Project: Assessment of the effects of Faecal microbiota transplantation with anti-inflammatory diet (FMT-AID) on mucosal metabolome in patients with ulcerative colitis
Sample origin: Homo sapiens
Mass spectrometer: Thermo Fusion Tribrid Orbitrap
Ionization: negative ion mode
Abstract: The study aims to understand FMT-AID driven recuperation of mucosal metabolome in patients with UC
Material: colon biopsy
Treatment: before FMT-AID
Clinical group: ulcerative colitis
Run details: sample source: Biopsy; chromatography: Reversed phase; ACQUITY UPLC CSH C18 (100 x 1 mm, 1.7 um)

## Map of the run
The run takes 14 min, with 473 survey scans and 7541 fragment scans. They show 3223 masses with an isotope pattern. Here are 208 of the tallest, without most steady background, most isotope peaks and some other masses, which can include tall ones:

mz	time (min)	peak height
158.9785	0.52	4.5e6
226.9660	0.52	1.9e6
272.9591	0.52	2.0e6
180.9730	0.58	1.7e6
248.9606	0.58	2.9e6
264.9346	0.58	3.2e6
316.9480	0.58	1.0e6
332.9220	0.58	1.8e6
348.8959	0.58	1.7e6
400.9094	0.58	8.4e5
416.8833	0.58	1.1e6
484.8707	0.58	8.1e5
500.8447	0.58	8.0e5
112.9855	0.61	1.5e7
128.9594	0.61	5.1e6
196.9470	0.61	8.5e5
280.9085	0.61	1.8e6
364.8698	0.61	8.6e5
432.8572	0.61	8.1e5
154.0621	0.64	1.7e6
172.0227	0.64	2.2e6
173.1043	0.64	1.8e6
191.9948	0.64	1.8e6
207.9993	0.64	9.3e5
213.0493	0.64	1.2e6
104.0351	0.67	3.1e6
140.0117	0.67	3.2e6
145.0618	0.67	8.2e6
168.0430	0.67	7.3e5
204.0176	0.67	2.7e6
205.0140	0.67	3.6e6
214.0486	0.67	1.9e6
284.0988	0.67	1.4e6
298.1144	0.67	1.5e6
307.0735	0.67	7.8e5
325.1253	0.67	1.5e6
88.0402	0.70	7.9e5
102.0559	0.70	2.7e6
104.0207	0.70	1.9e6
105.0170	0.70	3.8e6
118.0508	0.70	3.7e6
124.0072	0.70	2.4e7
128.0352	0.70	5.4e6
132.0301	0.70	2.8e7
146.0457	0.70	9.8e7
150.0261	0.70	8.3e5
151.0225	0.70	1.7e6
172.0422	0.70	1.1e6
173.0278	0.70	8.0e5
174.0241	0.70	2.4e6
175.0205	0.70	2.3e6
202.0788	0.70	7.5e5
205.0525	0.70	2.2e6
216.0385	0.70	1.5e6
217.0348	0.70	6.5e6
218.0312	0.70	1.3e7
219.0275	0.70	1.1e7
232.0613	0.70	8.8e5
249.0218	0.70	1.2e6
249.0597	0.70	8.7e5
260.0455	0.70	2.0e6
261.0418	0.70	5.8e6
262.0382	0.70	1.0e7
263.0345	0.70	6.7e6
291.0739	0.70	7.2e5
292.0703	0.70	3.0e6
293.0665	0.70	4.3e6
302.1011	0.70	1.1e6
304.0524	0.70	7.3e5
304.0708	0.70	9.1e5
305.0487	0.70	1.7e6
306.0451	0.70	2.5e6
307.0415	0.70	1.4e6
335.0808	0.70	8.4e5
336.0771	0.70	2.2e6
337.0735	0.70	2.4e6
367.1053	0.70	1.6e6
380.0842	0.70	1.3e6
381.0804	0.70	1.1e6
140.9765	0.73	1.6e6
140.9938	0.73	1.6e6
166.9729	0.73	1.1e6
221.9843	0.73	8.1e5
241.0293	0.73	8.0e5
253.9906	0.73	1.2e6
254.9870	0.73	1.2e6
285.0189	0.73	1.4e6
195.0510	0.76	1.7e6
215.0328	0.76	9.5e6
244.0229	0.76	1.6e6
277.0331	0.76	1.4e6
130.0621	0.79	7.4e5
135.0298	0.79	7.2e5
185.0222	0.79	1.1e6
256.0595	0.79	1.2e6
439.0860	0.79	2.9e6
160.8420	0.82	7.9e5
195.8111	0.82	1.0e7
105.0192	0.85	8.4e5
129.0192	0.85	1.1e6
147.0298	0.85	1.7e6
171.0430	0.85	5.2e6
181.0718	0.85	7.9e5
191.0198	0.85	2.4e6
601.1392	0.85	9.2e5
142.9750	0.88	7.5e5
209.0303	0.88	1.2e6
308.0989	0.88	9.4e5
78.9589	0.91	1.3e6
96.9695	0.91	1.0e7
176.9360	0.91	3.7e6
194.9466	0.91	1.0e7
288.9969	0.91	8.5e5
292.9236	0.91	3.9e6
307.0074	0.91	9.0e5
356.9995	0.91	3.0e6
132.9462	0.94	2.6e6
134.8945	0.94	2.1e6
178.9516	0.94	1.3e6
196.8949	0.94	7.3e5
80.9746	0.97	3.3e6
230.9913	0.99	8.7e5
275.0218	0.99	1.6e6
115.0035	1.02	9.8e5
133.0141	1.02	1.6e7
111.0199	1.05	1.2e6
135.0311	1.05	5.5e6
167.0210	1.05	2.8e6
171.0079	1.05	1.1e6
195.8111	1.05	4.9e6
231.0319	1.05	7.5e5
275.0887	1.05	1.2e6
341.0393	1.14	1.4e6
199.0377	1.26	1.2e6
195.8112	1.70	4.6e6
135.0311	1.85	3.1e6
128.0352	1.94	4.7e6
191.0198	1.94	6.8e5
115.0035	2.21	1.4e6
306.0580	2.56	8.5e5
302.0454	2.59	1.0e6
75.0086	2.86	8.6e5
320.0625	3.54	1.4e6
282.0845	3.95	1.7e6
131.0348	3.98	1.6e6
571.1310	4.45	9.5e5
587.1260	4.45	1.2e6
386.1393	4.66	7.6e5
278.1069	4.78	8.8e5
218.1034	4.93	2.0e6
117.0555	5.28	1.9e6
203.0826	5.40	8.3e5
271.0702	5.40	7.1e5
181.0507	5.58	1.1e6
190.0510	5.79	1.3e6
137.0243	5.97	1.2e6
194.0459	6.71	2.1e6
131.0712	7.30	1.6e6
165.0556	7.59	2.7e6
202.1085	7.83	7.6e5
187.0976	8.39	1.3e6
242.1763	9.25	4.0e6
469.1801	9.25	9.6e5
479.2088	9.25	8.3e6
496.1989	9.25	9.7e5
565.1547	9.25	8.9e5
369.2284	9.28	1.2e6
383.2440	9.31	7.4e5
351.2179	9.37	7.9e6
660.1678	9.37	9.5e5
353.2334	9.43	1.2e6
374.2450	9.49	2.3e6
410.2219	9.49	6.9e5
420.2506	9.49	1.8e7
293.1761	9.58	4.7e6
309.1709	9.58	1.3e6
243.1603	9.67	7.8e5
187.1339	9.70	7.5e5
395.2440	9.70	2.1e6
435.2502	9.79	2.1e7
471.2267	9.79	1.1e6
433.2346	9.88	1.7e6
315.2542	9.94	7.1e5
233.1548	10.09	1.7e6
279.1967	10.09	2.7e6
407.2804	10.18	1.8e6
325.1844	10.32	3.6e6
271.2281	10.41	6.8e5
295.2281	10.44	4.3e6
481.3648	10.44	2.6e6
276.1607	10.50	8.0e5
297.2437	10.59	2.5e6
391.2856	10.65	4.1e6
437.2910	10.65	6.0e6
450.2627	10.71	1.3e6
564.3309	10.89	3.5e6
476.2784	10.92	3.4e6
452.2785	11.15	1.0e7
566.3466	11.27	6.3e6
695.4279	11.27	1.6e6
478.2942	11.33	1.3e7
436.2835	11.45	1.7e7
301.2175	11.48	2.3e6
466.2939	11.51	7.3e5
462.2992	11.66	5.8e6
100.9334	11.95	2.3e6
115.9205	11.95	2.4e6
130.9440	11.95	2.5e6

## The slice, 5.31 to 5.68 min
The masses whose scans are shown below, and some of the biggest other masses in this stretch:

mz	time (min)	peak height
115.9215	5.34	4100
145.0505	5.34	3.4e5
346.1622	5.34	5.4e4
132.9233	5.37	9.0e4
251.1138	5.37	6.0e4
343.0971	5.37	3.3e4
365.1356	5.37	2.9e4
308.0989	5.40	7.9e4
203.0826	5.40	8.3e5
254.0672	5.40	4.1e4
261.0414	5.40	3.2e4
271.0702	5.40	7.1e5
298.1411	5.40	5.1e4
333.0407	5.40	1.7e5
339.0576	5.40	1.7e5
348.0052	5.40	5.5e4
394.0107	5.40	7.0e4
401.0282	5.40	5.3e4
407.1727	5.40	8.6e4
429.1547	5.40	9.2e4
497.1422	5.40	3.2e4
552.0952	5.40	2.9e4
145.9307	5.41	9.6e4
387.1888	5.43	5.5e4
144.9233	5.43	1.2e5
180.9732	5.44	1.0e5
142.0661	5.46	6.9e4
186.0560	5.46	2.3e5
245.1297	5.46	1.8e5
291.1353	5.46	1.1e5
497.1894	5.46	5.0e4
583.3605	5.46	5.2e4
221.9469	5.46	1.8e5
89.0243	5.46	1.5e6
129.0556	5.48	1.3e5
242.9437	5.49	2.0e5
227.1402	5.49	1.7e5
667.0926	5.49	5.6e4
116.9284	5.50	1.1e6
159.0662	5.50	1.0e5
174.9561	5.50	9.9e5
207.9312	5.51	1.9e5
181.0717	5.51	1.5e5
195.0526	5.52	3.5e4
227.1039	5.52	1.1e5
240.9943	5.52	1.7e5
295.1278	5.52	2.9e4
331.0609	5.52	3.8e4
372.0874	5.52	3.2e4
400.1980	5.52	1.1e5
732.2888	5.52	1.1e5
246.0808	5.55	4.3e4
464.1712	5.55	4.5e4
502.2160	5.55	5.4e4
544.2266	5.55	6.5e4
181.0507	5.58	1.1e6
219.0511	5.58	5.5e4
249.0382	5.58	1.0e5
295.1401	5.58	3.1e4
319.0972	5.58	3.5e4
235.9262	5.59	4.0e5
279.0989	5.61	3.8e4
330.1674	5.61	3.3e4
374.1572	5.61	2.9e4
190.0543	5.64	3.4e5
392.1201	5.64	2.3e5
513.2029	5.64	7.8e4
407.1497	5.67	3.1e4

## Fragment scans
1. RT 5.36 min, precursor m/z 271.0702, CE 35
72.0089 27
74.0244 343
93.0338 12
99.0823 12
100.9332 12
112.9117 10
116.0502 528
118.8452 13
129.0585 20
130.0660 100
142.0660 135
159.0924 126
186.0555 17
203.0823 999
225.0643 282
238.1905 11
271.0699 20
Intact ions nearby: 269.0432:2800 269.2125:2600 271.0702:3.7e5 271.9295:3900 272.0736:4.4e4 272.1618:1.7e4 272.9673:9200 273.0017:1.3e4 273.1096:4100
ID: Ion formula C12H12N2NaO4-; adduct and structure open. Another ion of the same compound would help confirm this.
Peak assignments:
- 74.0244: C2H4NO2-
- 116.0502: C8H6N-
- 130.0660: C9H8N-
- 142.0660: C10H8N-
- 159.0924: C10H11N2-
- 203.0823: C11H11N2O2- (loss of CHNaO2)
- 225.0643: C11H10N2NaO2- (loss of CH2O2)
- 271.0699: C12H12N2NaO4- (precursor)

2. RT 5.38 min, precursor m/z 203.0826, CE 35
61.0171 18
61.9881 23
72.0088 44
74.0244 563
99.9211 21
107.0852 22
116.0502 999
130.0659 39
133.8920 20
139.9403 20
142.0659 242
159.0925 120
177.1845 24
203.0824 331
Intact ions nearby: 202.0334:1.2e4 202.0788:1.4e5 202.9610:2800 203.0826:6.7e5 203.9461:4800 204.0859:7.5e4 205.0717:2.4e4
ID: Appears at about the same time as scan 1, which has this ion among its fragments, so it may be a piece formed before the scan. Without that clue: Tryptophan, C11H12N2O2, [M-H]-, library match (level 2). SMILES c1cccc2c(CC(N)C(=O)O)c[nH]c12 Isomers are not excluded.
Peak assignments:
- 72.0088: C2H2NO2-
- 74.0244: C2H4NO2- glycinate
- 116.0502: C8H6N- (*c1c[nH]c2ccccc12)
- 142.0659: C10H8N- (loss of CH3NO2)
- 159.0925: C10H11N2- (loss of CO2)
- 203.0824: C11H11N2O2- (precursor)

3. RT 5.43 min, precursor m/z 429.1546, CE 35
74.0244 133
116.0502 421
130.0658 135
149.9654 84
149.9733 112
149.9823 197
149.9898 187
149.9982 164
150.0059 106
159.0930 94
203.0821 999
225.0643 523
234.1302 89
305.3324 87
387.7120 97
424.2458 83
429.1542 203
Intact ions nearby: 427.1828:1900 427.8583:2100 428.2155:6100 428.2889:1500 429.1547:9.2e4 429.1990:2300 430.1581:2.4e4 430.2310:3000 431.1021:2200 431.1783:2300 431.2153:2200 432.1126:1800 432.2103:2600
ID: Comes out with scan 2, and the two masses fit one molecule, C11H12N2O2, as [M-H]- there and [2M+Na-2H]- here. So this ion is probably C22H22N4NaO4-.
Peak assignments:
- 74.0244: C2H4NO2-
- 116.0502: C8H6N-
- 130.0658: C9H8N-
- 159.0930: C10H11N2-
- 203.0821: C11H11N2O2-
- 225.0643: C11H10N2NaO2-
- 429.1542: C22H22N4NaO4- (precursor)

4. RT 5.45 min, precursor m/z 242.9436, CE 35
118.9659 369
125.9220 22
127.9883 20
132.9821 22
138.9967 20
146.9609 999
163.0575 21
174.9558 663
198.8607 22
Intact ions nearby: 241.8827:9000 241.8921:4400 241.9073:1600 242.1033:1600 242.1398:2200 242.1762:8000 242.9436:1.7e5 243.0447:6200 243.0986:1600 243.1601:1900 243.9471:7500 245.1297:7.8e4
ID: Reads as inorganic or metal-containing ion. A better scan would help confirm this.

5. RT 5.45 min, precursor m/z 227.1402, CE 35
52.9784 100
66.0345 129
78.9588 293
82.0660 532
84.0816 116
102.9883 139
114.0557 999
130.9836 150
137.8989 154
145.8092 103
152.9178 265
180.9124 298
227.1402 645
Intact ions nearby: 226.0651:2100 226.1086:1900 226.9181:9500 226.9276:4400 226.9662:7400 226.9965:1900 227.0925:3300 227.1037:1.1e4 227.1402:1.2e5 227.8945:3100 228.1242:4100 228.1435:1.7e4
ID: [M-H]- of C11H20N2O3; probably Leucylproline, CC(C)CC(N)C(=O)N1CCCC1C(=O)O or a near isomer.
Peak assignments:
- 66.0345: C4H4N-
- 82.0660: C5H8N-
- 84.0816: C5H10N-
- 114.0557: C5H8NO2-
- 227.1402: C11H19N2O3- (precursor)

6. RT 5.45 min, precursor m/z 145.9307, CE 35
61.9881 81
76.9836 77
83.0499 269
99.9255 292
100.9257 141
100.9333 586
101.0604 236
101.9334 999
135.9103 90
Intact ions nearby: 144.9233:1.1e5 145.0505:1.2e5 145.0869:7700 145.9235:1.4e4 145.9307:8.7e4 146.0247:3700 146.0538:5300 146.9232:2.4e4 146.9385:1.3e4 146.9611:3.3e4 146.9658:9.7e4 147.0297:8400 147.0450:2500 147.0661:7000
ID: Reads as inorganic or metal-containing ion.

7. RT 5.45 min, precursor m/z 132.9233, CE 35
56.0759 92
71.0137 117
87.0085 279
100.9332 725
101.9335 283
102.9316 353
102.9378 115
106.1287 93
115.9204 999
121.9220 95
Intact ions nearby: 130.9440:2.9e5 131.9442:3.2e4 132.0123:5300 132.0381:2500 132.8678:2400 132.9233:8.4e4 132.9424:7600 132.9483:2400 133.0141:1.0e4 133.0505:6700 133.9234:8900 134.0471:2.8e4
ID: Reads as inorganic or metal-containing ion.

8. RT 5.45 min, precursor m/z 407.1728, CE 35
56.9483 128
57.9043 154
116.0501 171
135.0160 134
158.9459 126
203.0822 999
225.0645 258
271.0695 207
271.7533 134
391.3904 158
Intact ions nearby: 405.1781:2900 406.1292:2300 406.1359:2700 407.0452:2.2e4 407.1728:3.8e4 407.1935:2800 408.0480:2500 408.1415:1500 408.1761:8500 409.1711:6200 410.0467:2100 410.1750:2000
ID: Elutes with scan 2, and the two masses fit one molecule, C11H12N2O2, as [M-H]- there and [2M-H]- here. That would make the ion C22H23N4O4-.
Peak assignments:
- 116.0501: C8H6N-
- 203.0822: C11H11N2O2-

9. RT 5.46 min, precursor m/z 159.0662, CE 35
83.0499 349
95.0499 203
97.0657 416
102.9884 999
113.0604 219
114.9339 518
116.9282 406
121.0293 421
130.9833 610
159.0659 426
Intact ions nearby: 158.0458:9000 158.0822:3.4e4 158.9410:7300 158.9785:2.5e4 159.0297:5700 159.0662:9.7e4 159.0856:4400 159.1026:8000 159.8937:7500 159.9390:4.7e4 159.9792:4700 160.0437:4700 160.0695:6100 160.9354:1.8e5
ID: Ion formula probably C7H11O4-. A better scan would help confirm this. Much of the strong signal is not assigned to this ion.

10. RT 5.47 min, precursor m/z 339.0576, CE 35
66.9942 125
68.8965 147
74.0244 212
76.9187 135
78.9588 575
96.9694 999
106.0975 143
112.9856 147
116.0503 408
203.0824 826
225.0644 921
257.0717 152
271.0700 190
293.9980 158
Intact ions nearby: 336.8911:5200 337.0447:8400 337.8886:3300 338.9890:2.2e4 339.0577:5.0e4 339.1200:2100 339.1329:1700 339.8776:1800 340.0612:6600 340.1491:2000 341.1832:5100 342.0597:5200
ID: Reads as inorganic or metal-containing ion. A better scan would help confirm this.

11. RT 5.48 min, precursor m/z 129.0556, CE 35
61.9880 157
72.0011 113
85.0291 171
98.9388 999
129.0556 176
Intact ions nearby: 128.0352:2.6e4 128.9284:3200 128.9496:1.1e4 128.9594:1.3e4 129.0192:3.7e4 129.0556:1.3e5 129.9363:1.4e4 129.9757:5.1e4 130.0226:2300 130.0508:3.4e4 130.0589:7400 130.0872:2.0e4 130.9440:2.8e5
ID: Ion formula probably C6H9O3-. A better scan would help confirm this. Much of the strong signal is not assigned to this ion.

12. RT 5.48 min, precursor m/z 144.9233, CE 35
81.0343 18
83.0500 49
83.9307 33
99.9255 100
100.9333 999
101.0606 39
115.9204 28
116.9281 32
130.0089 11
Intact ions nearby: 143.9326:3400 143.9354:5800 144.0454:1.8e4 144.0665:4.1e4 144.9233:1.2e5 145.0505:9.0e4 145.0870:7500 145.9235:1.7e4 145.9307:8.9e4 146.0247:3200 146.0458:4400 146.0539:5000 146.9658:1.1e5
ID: Reads as inorganic or metal-containing ion.

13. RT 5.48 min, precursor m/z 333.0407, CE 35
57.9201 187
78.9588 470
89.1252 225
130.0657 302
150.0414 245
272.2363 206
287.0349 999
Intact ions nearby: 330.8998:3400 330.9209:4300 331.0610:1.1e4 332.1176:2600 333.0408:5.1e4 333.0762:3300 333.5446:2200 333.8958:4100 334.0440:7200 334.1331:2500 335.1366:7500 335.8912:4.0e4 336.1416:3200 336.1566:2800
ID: Neutral losses: CH2O2 to 287.0349. Tentative formulas, best first: C11H15N2O6P2- 0.14. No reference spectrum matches.

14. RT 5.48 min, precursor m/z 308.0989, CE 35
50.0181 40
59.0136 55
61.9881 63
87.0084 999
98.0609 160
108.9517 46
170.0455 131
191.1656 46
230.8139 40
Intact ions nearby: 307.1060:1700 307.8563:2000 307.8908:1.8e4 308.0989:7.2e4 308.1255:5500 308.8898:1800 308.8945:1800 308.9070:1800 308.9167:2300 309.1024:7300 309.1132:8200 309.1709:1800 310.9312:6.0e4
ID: [M-H]- of C11H19NO9; best candidate, uncertain: N-acetylneuraminate, CC(=O)NC1C(O)CC(O)(C(=O)O)OC1C(O)C(O)CO.
Peak assignments:
- 59.0136: C2H3O2-
- 87.0084: C3H3O3-
- 98.0609: C5H8NO-
- 170.0455: C7H8NO4-
Candidates for C11H19NO9 [M-H]-, with the chance of each:
- N-acetylneuraminate, CC(=O)NC1C(O)CC(O)(C(=O)O)OC1C(O)C(O)CO, p=0.52
- Aceneuramic acid, CC(=O)NC(C(O)CC(=O)C(=O)O)C(O)C(O)C(O)CO, p=0.08
- other, p=0.40

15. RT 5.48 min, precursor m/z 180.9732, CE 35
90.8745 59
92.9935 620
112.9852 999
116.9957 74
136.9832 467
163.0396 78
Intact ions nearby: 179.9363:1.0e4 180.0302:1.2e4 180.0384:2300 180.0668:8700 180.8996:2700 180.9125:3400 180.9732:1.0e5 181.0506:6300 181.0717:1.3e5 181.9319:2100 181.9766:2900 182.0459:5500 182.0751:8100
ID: Reads as inorganic or metal-containing ion. The spectrum may be mixed.

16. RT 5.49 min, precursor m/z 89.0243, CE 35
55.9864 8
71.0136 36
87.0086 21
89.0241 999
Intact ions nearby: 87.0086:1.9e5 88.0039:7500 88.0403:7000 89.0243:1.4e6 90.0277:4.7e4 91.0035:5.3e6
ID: Ion C3H5O3-, likely [M-H]- of C3H6O3; structure open.
Peak assignments:
- 71.0136: C3H3O2- (loss of H2O)
- 89.0241: C3H5O3- (precursor)
Candidates for C3H6O3 [M-H]-, with the chance of each:
- Dihydroxyacetone, O=C(CO)CO, p=0.36
- 1,1-dihydroxypropan-2-one, CC(=O)C(O)O, p=0.05
- Lactic acid, CC(O)C(=O)O, p=0.04
- other, p=0.55

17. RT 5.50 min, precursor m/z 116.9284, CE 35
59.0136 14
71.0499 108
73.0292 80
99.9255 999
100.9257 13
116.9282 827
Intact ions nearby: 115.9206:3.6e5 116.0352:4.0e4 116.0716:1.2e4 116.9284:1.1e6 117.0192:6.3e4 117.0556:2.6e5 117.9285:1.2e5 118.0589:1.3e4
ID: No formula scored well. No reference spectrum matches.

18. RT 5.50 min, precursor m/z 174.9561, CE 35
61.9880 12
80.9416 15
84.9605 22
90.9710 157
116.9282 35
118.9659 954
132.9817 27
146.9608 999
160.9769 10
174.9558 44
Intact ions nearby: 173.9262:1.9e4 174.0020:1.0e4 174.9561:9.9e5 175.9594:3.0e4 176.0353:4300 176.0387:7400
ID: Likely calcium adduct ion: CaC3H3O6-.

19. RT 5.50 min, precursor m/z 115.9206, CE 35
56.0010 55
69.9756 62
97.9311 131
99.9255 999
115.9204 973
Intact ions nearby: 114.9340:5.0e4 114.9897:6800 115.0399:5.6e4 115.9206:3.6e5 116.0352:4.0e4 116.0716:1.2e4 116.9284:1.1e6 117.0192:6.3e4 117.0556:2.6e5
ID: Reads as inorganic or metal-containing ion.

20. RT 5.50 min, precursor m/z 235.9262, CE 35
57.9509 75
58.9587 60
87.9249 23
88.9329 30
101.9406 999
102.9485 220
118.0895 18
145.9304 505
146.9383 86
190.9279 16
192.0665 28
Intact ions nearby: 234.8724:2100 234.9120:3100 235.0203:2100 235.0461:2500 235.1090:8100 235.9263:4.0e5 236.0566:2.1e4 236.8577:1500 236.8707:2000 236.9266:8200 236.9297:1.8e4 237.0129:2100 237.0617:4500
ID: Reads as inorganic or metal-containing ion.

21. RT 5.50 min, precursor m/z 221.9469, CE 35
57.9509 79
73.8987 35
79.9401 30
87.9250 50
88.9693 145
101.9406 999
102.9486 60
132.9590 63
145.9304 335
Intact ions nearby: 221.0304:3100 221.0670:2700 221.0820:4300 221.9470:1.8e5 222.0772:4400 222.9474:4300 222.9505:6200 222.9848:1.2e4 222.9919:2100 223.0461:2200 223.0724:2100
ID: Reads as inorganic or metal-containing ion.

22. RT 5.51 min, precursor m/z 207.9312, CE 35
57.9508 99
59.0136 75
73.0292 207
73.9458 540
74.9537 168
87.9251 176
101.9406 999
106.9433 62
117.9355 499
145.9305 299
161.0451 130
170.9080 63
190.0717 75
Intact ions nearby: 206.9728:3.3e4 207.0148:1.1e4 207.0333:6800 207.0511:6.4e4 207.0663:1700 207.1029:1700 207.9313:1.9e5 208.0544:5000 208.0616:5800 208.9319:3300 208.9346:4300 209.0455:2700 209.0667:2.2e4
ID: Reads as inorganic or metal-containing ion.

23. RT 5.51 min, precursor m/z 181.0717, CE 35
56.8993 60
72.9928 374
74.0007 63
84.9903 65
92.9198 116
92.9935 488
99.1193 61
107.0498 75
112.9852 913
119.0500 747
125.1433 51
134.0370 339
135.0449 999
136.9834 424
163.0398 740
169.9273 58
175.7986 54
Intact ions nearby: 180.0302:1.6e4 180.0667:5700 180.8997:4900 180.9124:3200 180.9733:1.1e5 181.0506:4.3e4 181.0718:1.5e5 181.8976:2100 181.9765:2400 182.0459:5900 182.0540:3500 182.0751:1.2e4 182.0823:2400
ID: Ion formula probably C6H13O6-. Much of the strong signal is not assigned to this ion. The spectrum may be mixed.

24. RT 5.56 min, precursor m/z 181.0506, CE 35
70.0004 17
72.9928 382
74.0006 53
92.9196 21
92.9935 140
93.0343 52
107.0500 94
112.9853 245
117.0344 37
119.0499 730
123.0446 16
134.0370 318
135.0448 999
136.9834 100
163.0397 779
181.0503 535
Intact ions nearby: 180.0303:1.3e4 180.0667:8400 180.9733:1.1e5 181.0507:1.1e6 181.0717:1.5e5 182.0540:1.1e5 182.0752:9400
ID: Ion formula C9H9O4-; adduct and structure open.
Peak assignments:
- 72.9928: C2HO3-
- 93.0343: C6H5O- (loss of C3H4O3)
- 107.0500: C7H7O- (loss of C2H2O3)
- 119.0499: C8H7O- (loss of CH2O3)
- 134.0370: C8H6O2-•
- 135.0448: C8H7O2- (loss of CH2O2)
- 163.0397: C9H7O3- (loss of H2O)
- 181.0503: C9H9O4- (precursor)

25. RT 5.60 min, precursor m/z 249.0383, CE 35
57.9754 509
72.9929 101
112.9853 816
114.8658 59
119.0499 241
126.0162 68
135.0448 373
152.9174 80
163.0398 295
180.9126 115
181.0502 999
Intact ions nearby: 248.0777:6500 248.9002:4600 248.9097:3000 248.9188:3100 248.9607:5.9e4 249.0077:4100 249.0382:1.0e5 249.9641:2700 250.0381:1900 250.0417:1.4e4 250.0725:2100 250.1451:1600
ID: Ion formula C10H10NaO6-; adduct and structure open. Another ion of the same compound would help confirm this.
Peak assignments:
- 72.9929: C2HO3-
- 112.9853: C2H2NaO4-
- 119.0499: C8H7O-
- 135.0448: C8H7O2-
- 163.0398: C9H7O3- (loss of CH3NaO3)
- 181.0502: C9H9O4- (loss of CHNaO2)

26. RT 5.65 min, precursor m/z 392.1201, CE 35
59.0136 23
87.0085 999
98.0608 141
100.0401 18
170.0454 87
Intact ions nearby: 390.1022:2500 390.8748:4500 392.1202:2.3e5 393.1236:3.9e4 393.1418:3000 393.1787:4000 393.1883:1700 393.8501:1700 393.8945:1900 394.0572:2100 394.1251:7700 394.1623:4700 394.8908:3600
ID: Ion C15H22NO11-, likely [M-H]- of C15H23NO11; structure open.
Peak assignments:
- 87.0085: C3H3O3-
- 98.0608: C5H8NO-
- 170.0454: C7H8NO4-
Candidates for C15H23NO11 [M-H]-, with the chance of each:
- CC(=O)NC1C(O)CC(O)(C(=O)O)OC1C(O)C(COC(C)=O)OC(C)=O, p=0.18
- CC(=O)NC1C(O)CC(O)(C(=O)O)OC1C(OC(C)=O)C(O)COC(C)=O, p=0.12
- CC(=O)NC(C(O)CC(=O)C(=O)O)C(O)C(OC(C)=O)C(O)COC(C)=O, p=0.03
- other, p=0.67

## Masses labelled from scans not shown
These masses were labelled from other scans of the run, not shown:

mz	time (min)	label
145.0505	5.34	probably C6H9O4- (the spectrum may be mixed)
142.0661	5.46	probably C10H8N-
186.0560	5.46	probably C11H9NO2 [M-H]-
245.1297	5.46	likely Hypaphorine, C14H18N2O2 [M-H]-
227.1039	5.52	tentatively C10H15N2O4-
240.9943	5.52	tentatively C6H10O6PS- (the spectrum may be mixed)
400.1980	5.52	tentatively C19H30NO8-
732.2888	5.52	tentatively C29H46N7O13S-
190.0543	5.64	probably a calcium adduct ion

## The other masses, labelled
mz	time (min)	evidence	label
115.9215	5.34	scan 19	probably an inorganic or metal-containing ion
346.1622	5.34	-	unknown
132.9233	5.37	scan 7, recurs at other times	probably an inorganic or metal-containing ion (perhaps background, or a peak's tail)
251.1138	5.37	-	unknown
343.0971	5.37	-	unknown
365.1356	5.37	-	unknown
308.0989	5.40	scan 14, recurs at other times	tentatively N-acetylneuraminate, C11H19NO9 [M-H]- (perhaps background, or a peak's tail)
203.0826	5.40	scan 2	putatively Tryptophan, C11H12N2O2 [M-H]-
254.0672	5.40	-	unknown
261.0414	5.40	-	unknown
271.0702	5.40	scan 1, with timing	probably [M-H+HCOONa]- of the molecule that gives 203.0826 (putatively Tryptophan)
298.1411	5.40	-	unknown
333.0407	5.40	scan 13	unknown
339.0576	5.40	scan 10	probably an inorganic or metal-containing ion
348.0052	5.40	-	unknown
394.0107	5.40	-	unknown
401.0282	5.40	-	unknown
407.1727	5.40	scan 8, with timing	probably [2M-H]- of the molecule that gives 203.0826 (putatively Tryptophan)
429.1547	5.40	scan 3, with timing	probably [2M+Na-2H]- of the molecule that gives 203.0826 (putatively Tryptophan)
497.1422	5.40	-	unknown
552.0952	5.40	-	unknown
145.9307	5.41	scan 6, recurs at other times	probably an inorganic or metal-containing ion (perhaps background, or a peak's tail)
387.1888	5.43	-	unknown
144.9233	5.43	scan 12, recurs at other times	probably an inorganic or metal-containing ion (perhaps background, or a peak's tail)
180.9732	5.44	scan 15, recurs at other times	probably an inorganic or metal-containing ion (perhaps background, or a peak's tail)
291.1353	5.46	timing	probably [M+HCOO]- of the molecule that gives 245.1297 (likely Hypaphorine)
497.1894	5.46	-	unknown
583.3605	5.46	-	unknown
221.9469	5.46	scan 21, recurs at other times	probably an inorganic or metal-containing ion (perhaps background, or a peak's tail)
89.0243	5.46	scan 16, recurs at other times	probably C3H6O3 [M-H]- (perhaps background, or a peak's tail)
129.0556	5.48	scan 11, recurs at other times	tentatively C6H9O3- (the spectrum may be mixed) (perhaps background, or a peak's tail)
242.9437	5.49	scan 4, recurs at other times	probably an inorganic or metal-containing ion (perhaps background, or a peak's tail)
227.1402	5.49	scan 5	likely Leucylproline or an isomer, C11H20N2O3 [M-H]-
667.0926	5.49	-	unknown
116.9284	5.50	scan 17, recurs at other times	unknown (perhaps background, or a peak's tail)
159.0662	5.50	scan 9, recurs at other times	tentatively C7H11O4- (the spectrum may be mixed) (perhaps background, or a peak's tail)
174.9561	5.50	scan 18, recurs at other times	probably a calcium adduct ion (perhaps background, or a peak's tail)
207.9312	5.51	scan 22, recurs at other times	probably an inorganic or metal-containing ion (perhaps background, or a peak's tail)
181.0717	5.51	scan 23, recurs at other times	tentatively C6H13O6- (the spectrum may be mixed) (perhaps background, or a peak's tail)
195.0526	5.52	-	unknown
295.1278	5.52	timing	probably [M-H+HCOONa]- of the molecule that gives 227.1402 (likely Leucylproline or an isomer)
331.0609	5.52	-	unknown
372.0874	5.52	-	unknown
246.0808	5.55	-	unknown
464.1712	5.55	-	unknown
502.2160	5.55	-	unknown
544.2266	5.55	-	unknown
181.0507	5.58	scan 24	C9H9O4-
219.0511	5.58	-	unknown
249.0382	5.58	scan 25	probably C10H10NaO6-
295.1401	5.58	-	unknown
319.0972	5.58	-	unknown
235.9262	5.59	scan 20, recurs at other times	probably an inorganic or metal-containing ion (perhaps background, or a peak's tail)
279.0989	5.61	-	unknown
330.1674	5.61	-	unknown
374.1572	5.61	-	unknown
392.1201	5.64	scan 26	probably C15H23NO11 [M-H]-
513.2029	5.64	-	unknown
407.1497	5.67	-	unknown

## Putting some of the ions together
- At 5.40 min, 4 masses probably come from one molecule, putatively Tryptophan (C11H12N2O2): 203.0826 [M-H]-, 271.0702 [M-H+HCOONa]-, 407.1727 [2M-H]- and 429.1547 [2M+Na-2H]-.
- At 5.46 min, 2 masses probably come from one molecule, likely Hypaphorine (C14H18N2O2): 245.1297 [M-H]- and 291.1353 [M+HCOO]-.
- At 5.49 min, 2 masses probably come from one molecule, likely Leucylproline or an isomer (C11H20N2O3): 227.1402 [M-H]- and 295.1278 [M-H+HCOONa]-.